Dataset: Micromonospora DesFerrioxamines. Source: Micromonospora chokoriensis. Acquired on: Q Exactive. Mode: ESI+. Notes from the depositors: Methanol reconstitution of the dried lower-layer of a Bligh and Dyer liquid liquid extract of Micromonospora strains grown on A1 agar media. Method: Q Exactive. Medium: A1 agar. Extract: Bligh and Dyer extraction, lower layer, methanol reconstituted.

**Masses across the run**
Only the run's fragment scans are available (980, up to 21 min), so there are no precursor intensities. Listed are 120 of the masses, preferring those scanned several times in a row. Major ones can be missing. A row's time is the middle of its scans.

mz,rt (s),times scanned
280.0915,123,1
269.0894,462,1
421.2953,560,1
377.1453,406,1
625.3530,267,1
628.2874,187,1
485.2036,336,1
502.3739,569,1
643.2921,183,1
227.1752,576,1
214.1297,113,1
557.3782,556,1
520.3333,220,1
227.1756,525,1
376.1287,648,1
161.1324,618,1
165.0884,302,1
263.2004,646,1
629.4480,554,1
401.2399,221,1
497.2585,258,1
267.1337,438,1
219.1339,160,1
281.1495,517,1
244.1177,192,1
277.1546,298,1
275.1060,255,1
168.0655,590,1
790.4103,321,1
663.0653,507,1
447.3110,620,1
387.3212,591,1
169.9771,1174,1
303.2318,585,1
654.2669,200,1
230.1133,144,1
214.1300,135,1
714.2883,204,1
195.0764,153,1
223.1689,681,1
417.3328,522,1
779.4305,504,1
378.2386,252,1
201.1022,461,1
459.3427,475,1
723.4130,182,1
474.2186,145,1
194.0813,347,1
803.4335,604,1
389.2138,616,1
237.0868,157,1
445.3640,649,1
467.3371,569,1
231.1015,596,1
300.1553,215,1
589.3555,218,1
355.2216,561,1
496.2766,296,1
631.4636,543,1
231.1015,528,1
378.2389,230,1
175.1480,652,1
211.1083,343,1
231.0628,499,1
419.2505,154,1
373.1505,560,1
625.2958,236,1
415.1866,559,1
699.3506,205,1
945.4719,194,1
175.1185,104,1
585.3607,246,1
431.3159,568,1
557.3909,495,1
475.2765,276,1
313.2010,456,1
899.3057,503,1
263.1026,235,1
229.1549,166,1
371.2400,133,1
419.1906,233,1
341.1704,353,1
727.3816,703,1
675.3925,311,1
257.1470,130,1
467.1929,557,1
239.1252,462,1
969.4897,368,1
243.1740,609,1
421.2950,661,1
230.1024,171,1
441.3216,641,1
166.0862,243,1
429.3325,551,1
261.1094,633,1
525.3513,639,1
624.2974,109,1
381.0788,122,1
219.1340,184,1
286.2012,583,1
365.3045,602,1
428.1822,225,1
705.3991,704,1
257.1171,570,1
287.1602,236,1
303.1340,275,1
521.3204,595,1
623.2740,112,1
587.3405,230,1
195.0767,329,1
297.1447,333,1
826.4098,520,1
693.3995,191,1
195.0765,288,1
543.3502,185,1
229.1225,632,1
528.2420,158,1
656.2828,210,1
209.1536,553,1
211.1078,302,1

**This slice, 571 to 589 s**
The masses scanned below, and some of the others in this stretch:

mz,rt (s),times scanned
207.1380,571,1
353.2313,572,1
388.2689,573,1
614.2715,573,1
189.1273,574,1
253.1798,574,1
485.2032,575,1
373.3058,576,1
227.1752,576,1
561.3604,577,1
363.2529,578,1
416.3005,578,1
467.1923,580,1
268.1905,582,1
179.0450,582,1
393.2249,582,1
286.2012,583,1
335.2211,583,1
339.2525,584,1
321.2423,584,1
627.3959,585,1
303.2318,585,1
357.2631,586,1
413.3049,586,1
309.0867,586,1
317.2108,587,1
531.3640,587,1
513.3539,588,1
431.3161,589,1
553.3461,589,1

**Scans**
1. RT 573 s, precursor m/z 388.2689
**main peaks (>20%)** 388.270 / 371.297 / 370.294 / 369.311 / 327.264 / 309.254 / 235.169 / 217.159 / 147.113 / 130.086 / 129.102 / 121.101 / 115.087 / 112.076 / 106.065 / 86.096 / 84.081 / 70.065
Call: By mass alone: 147.113 C6H15N2O2+, 130.086 C6H12NO2+, 129.102 C6H13N2O+, 121.101 C9H13+, 115.087 C5H11N2O+, 112.076 C6H10NO+, 106.065 C7H8N+, 86.096 C5H12N+, 84.081 C5H10N+, 70.065 C4H8N+. Possible markers: 86.096 (leucine or isoleucine immonium), 84.081 (lysine or pipecolate immonium), 70.065 (proline immonium). Formula: undetermined. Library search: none.

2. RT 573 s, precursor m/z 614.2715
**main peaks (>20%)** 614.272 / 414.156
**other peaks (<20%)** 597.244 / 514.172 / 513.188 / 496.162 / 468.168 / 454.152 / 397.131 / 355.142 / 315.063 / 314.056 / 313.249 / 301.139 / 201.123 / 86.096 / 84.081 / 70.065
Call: Losses from the precursor: NH3 to 597.244. By mass alone: 86.096 C5H12N+, 84.081 C5H10N+, 70.065 C4H8N+. Possible markers: 86.096 (leucine or isoleucine immonium). Formula: undetermined. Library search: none.

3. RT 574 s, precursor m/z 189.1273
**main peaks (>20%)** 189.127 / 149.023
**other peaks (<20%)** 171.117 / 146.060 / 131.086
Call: Ion formula C13H17O+; adduct and structure open. Some main peaks are unassigned, so the spectrum may be mixed.

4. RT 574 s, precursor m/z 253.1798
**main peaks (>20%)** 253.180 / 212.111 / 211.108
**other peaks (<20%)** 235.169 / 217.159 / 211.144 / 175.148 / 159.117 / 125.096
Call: Ion C15H25O3+, likely [M+H]+ of C15H24O3; structure open. Some main peaks are unassigned, so the spectrum may be mixed.

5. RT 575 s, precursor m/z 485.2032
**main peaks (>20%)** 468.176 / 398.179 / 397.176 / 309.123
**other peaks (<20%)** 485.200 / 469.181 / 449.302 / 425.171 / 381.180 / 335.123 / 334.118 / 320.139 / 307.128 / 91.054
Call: Ion formula C24H29N4O7+; adduct and structure open. Confidence 0.95.
Annotated peaks: 91.054 C7H7+; 307.128 C15H19N2O5+ loss of C9H10N2O2; 309.123 C18H17N2O3+ loss of C6H12N2O4; 320.139 C19H18N3O2+ loss of C5H11NO5; 334.118 C19H16N3O3+ loss of C5H13NO4; 335.123 C16H19N2O6+ loss of C8H10N2O; 381.180 C22H25N2O4+ loss of C2H4N2O3; 397.176 C22H25N2O5+ loss of C2H4N2O2; 425.171 C23H25N2O6+ loss of CH4N2O; 468.176 C24H26N3O7+ loss of NH3; 485.200 C24H29N4O7+ precursor

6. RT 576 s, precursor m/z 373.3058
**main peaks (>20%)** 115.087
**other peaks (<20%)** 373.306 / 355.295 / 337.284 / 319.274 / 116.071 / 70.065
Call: Ion C20H41N2O4+, likely [M+H]+ of C20H40N2O4; structure open. Confidence 0.98. Class: Carboxylic acids and derivatives.
Annotated peaks: 70.065 C4H8N+; 115.087 C5H11N2O+; 116.071 C5H10NO2+; 319.274 C20H35N2O+ loss of 3 H2O; 337.284 C20H37N2O2+ loss of 2 H2O; 355.295 C20H39N2O3+ loss of H2O; 373.306 C20H41N2O4+ precursor

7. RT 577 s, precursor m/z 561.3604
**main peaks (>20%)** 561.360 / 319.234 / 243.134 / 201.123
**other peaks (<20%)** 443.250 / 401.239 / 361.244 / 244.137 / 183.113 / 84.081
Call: deferoxamine, C25H48N6O8, [M+H]+, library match (level 2). SMILES CC(=O)N(O)CCCCCNC(=O)CCC(=O)N(O)CCCCCNC(=O)CCC(=O)N(O)CCCCCN. Class: Carboxylic acids and derivatives.
Annotated peaks: 84.081 C5H10N+; 183.113 C9H15N2O2+; 201.123 C9H17N2O3+; 243.134 C11H19N2O4+ (*C(=O)CCC(=O)NCCCCCN(O)C(C)=O); 319.234 C14H31N4O4+ (*N(O)CCCCCNC(=O)CCC(=O)N(O)CCCCCN); 361.244 C16H33N4O5+; 401.239 C18H33N4O6+ loss of C7H16N2O2; 443.250 C20H35N4O7+ loss of C5H14N2O; 561.360 C25H49N6O8+ precursor

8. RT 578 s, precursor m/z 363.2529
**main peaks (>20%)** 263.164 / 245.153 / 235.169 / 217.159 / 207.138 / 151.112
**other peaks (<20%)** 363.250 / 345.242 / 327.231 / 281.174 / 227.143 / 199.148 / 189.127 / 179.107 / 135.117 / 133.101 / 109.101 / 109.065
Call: Ion formula C22H35O4+; adduct and structure open. Confidence 0.99.
Annotated peaks: 109.065 C7H9O+; 109.101 C8H13+; 133.101 C10H13+; 135.117 C10H15+; 151.112 C10H15O+; 179.107 C11H15O2+ loss of C11H20O2; 189.127 C13H17O+ loss of C9H18O3; 199.148 C15H19+ loss of C7H16O4; 207.138 C13H19O2+ loss of C9H16O2; 217.159 C15H21O+ loss of C7H14O3; 235.169 C15H23O2+ loss of C7H12O2; 245.153 C16H21O2+ loss of C6H14O2; 263.164 C16H23O3+ loss of C6H12O; 281.174 C16H25O4+ loss of C6H10; 327.231 C22H31O2+ loss of 2 H2O; 345.242 C22H33O3+ loss of H2O; 363.250 C22H35O4+ precursor

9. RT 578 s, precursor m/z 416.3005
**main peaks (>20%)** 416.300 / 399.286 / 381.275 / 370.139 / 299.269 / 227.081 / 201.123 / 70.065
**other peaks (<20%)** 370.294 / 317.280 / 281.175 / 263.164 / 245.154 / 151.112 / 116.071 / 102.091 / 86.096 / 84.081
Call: Losses from the precursor: CH2O2 to 370.294. By mass alone: 151.112 C10H15O+, 116.071 C5H10NO2+, 102.091 C5H12NO+, 86.096 C5H12N+, 84.081 C5H10N+, 70.065 C4H8N+. Possible markers: 84.081 (lysine or pipecolate immonium), 70.065 (proline immonium). Formula: undetermined. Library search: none.

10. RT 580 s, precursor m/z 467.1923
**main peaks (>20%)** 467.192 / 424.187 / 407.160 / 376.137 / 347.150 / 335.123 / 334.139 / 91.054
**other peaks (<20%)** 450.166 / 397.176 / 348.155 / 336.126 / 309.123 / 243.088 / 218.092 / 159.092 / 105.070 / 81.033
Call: Tentative composition C24H27N4O6+. Confidence 0.65.
Annotated peaks: 81.033 C5H5O+; 91.054 C7H7+; 105.070 C8H9+; 159.092 C10H11N2+; 218.092 C11H12N3O2+; 243.088 C12H11N4O2+; 309.123 C18H17N2O3+ loss of C6H10N2O3; 334.139 C16H20N3O5+ loss of C8H7NO; 335.123 C16H19N2O6+ loss of C8H8N2; 376.137 C17H20N4O6+•; 397.176 C22H25N2O5+ loss of C2H2N2O; 407.160 C23H23N2O5+ loss of CH4N2O; 424.187 C23H26N3O5+ loss of HNCO; 450.166 C24H24N3O6+ loss of NH3; 467.192 C24H27N4O6+ precursor

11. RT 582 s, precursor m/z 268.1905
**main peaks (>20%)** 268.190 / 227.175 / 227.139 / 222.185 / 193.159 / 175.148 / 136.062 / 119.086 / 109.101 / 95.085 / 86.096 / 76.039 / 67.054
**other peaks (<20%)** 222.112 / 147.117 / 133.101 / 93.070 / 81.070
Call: Ion formula C15H26NO3+; adduct and structure open. Confidence 1.00. Class: Carboxylic acids and derivatives.
Annotated peaks: 67.054 C5H7+; 76.039 C2H6NO2+ loss of C13H20O; 81.070 C6H9+ loss of C9H17NO3; 86.096 C5H12N+ loss of C10H14O3; 93.070 C7H9+ loss of C8H17NO3; 95.085 C7H11+ loss of C8H15NO3; 109.101 C8H13+ loss of C7H13NO3; 119.086 C9H11+ loss of C6H15NO3; 133.101 C10H13+ loss of C5H13NO3; 147.117 C11H15+ loss of C4H11NO3; 175.148 C13H19+ loss of C2H7NO3; 193.159 C13H21O+ loss of C2H5NO2; 222.185 C14H24NO+ loss of CH2O2; 268.190 C15H26NO3+ precursor

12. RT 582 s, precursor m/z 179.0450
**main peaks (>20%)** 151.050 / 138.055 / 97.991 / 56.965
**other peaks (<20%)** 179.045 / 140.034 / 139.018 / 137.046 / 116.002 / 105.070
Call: Losses from the precursor: CO to 151.050. By mass alone: 137.046 C5H5N4O+. Formula: undetermined. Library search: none.

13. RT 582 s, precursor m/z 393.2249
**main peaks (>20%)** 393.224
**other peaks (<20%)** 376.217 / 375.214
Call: Tentatively 6-keto-PGF1a, CCCCCC(O)C=CC1C(O)CC(O)C1CC(=O)CCCCC(=O)O (C20H34O6, [M+Na]+). Confidence 0.65. Class: Fatty Acyls.
Ranked candidates for C20H34O6 [M+Na]+: 6-keto-PGF1a, CCCCCC(O)C=CC1C(O)CC(O)C1CC(=O)CCCCC(=O)O, p=0.65; TXB2, CCCCCC(O)C=CC1OC(O)CC(O)C1CC=CCCCC(=O)O, p=0.12; 19R-Hydroxy-PGE1, CC(O)CCCC(O)C=CC1C(O)CC(=O)C1CCCCCCC(=O)O, p=0.06; not listed, p=0.17
Annotated peaks: 375.214 C20H32NaO5+ loss of H2O; 393.224 C20H34NaO6+ precursor

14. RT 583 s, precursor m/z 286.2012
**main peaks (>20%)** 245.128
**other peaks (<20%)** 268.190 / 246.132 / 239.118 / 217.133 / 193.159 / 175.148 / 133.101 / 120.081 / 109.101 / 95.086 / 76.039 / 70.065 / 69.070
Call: Ion formula C15H28NO4+; adduct and structure open. This ion alone may not settle the call. Some main peaks are unassigned, so the spectrum may be mixed.

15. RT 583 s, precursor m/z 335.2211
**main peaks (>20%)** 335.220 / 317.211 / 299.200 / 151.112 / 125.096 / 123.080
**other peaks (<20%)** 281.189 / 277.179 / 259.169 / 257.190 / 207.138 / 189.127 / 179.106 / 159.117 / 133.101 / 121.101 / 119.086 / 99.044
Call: Ion formula C20H31O4+; adduct and structure open. Confidence 0.99.
Annotated peaks: 99.044 C5H7O2+; 119.086 C9H11+; 121.101 C9H13+; 123.080 C8H11O+; 125.096 C8H13O+; 133.101 C10H13+; 151.112 C10H15O+ loss of C10H16O3; 159.117 C12H15+ loss of C8H16O4; 179.106 C11H15O2+ loss of C9H16O2; 189.127 C13H17O+ loss of C7H14O3; 207.138 C13H19O2+ loss of C7H12O2; 257.190 C18H25O+ loss of C2H6O3; 259.169 C17H23O2+ loss of C3H8O2; 277.179 C17H25O3+ loss of C3H6O; 281.189 C20H25O+ loss of 3 H2O; 299.200 C20H27O2+ loss of 2 H2O; 317.211 C20H29O3+ loss of H2O; 335.220 C20H31O4+ precursor

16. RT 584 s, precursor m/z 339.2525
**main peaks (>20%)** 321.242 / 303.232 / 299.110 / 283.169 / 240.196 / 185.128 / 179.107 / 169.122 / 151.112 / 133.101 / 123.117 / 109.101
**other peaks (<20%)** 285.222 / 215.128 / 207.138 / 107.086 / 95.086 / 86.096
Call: Losses from the precursor: H2O to 321.242, 2 H2O to 303.232, 3 H2O to 285.222. By mass alone: 169.122 C10H17O2+, 151.112 C10H15O+, 133.101 C10H13+, 123.117 C9H15+, 109.101 C8H13+, 107.086 C8H11+, 95.086 C7H11+, 86.096 C5H12N+. Possible markers: 86.096 (leucine or isoleucine immonium). Formula: undetermined. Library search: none.

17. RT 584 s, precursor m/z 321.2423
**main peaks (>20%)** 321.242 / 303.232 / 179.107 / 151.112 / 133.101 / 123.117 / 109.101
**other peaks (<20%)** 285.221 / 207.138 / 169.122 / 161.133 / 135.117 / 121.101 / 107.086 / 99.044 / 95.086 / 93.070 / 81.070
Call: Ion formula C20H33O3+; adduct and structure open. Confidence 0.99.
Annotated peaks: 81.070 C6H9+; 93.070 C7H9+; 95.086 C7H11+; 99.044 C5H7O2+; 107.086 C8H11+; 109.101 C8H13+; 121.101 C9H13+; 123.117 C9H15+ loss of C11H18O3; 133.101 C10H13+ loss of C10H20O3; 135.117 C10H15+ loss of C10H18O3; 151.112 C10H15O+ loss of C10H18O2; 161.133 C12H17+ loss of C8H16O3; 169.122 C10H17O2+ loss of C10H16O; 179.107 C11H15O2+ loss of C9H18O; 207.138 C13H19O2+ loss of C7H14O; 285.221 C20H29O+ loss of 2 H2O; 303.232 C20H31O2+ loss of H2O; 321.242 C20H33O3+ precursor

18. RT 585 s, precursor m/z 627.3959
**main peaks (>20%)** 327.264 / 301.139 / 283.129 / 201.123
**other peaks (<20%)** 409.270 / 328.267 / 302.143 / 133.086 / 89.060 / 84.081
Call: Candidate ion formulas, none certain: C31H55N4O9+ 0.85. If right, neutral C31H54N4O9, [M+H]+. Assuming C31H55N4O9+: peaks explained: 409.270 C22H37N2O5+, 327.264 C18H35N2O3+, 301.139 C13H21N2O6+, 283.129 C13H19N2O5+, 201.123 C9H17N2O3+, 84.081 C5H10N+. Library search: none.

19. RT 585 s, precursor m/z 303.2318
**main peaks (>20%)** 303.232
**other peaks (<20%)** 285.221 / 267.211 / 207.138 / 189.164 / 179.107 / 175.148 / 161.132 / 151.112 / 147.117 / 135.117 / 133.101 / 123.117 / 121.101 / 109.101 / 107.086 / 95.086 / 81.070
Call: Ion formula C20H31O2+; adduct and structure open. Confidence 1.00.
Annotated peaks: 81.070 C6H9+; 95.086 C7H11+; 107.086 C8H11+ loss of C12H20O2; 109.101 C8H13+ loss of C12H18O2; 121.101 C9H13+ loss of C11H18O2; 123.117 C9H15+ loss of C11H16O2; 133.101 C10H13+ loss of C10H18O2; 135.117 C10H15+ loss of C10H16O2; 147.117 C11H15+ loss of C9H16O2; 151.112 C10H15O+ loss of C10H16O; 161.132 C12H17+ loss of C8H14O2; 175.148 C13H19+ loss of C7H12O2; 179.107 C11H15O2+ loss of C9H16; 189.164 C14H21+ loss of C6H10O2; 207.138 C13H19O2+ loss of C7H12; 267.211 C20H27+ loss of 2 H2O; 285.221 C20H29O+ loss of H2O; 303.232 C20H31O2+ precursor

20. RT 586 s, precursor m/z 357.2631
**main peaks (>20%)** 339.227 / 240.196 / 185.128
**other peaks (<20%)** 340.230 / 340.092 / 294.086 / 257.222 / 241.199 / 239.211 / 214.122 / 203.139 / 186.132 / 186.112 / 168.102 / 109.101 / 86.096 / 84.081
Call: By mass alone: 109.101 C8H13+, 86.096 C5H12N+. Possible markers: 86.096 (leucine or isoleucine immonium). Formula: undetermined. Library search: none.

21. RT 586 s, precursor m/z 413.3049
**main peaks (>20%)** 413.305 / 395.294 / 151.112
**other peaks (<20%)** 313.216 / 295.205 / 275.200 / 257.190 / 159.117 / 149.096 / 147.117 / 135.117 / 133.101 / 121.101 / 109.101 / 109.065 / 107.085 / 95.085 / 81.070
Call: Losses from the precursor: H2O to 395.294. By mass alone: 159.117 C12H15+, 151.112 C10H15O+, 149.096 C10H13O+, 147.117 C11H15+, 135.117 C10H15+, 133.101 C10H13+, 121.101 C9H13+, 109.101 C8H13+, 109.065 C7H9O+, 107.085 C8H11+, 95.085 C7H11+, 81.070 C6H9+. Formula: undetermined. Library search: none.

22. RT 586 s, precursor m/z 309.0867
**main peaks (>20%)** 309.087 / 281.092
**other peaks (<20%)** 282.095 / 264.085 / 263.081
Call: [M+H]+ of C17H12N2O4, probably Flazin, O=C(O)c1cc2c([nH]c3ccccc32)c(-c2ccc(CO)o2)n1. Confidence 0.76.
Ranked candidates for C17H12N2O4 [M+H]+: Flazin, O=C(O)c1cc2c([nH]c3ccccc32)c(-c2ccc(CO)o2)n1, p=0.76; not listed, p=0.24
Annotated peaks: 263.081 C16H11N2O2+ loss of CH2O2; 281.092 C16H13N2O3+ loss of CO; 309.087 C17H13N2O4+ precursor

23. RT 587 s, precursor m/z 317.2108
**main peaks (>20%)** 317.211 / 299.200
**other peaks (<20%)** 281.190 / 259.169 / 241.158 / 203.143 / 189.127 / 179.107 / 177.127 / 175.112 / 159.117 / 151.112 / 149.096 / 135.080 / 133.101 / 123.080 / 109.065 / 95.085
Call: Ion formula C20H29O3+; adduct and structure open. Confidence 1.00.
Annotated peaks: 95.085 C7H11+; 109.065 C7H9O+; 123.080 C8H11O+ loss of C12H18O2; 133.101 C10H13+ loss of C10H16O3; 135.080 C9H11O+ loss of C11H18O2; 149.096 C10H13O+ loss of C10H16O2; 151.112 C10H15O+ loss of C10H14O2; 159.117 C12H15+ loss of C8H14O3; 175.112 C12H15O+ loss of C8H14O2; 177.127 C12H17O+ loss of C8H12O2; 179.107 C11H15O2+ loss of C9H14O; 189.127 C13H17O+ loss of C7H12O2; 203.143 C14H19O+ loss of C6H10O2; 241.158 C17H21O+ loss of C3H8O2; 259.169 C17H23O2+ loss of C3H6O; 281.190 C20H25O+ loss of 2 H2O; 299.200 C20H27O2+ loss of H2O; 317.211 C20H29O3+ precursor

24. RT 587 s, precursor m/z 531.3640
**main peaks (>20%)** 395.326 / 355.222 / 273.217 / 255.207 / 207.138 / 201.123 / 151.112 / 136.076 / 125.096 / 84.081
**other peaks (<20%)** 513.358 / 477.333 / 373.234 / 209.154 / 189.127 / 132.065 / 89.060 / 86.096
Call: Tentative composition C27H51N2O8+. Confidence 0.81.
Annotated peaks: 84.081 C5H10N+; 86.096 C5H12N+; 125.096 C8H13O+; 132.065 C5H10NO3+; 136.076 C8H10NO+; 151.112 C10H15O+; 189.127 C13H17O+; 201.123 C9H17N2O3+; 207.138 C13H19O2+; 209.154 C13H21O2+; 255.207 C14H27N2O2+; 273.217 C14H29N2O3+; 355.222 C18H31N2O5+ loss of C9H20O3; 373.234 C18H33N2O6+ loss of C9H18O2; 395.326 C23H43N2O3+ loss of C4H8O5; 477.333 C27H45N2O5+ loss of 3 H2O

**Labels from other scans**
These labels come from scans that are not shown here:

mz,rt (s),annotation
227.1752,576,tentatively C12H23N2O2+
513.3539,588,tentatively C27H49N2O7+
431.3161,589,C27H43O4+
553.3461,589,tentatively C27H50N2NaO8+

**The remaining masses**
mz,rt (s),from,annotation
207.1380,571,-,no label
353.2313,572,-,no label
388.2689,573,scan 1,no label
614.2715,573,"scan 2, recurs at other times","no label (perhaps background, or a peak's tail)"
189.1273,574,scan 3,probably C13H17O+ (the spectrum may be mixed)
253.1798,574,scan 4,probably C15H24O3 [M+H]+ (the spectrum may be mixed)
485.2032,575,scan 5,C24H29N4O7+
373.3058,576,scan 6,probably C20H40N2O4 [M+H]+
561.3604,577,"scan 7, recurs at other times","putatively deferoxamine, C25H48N6O8 [M+H]+ (perhaps background, or a peak's tail)"
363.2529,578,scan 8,C22H35O4+
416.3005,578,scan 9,no label
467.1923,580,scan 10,tentatively C24H27N4O6+
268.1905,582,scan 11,C15H26NO3+
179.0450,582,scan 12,no label
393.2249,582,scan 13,"tentatively 6-keto-PGF1a, C20H34O6 [M+Na]+"
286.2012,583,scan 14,probably C15H28NO4+ (the spectrum may be mixed)
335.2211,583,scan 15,C20H31O4+
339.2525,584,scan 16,no label
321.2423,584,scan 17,C20H33O3+
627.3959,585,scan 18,no label
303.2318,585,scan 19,C20H31O2+
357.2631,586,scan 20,no label
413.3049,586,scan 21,no label
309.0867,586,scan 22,"likely Flazin, C17H12N2O4 [M+H]+"
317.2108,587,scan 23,C20H29O3+
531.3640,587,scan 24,tentatively C27H51N2O8+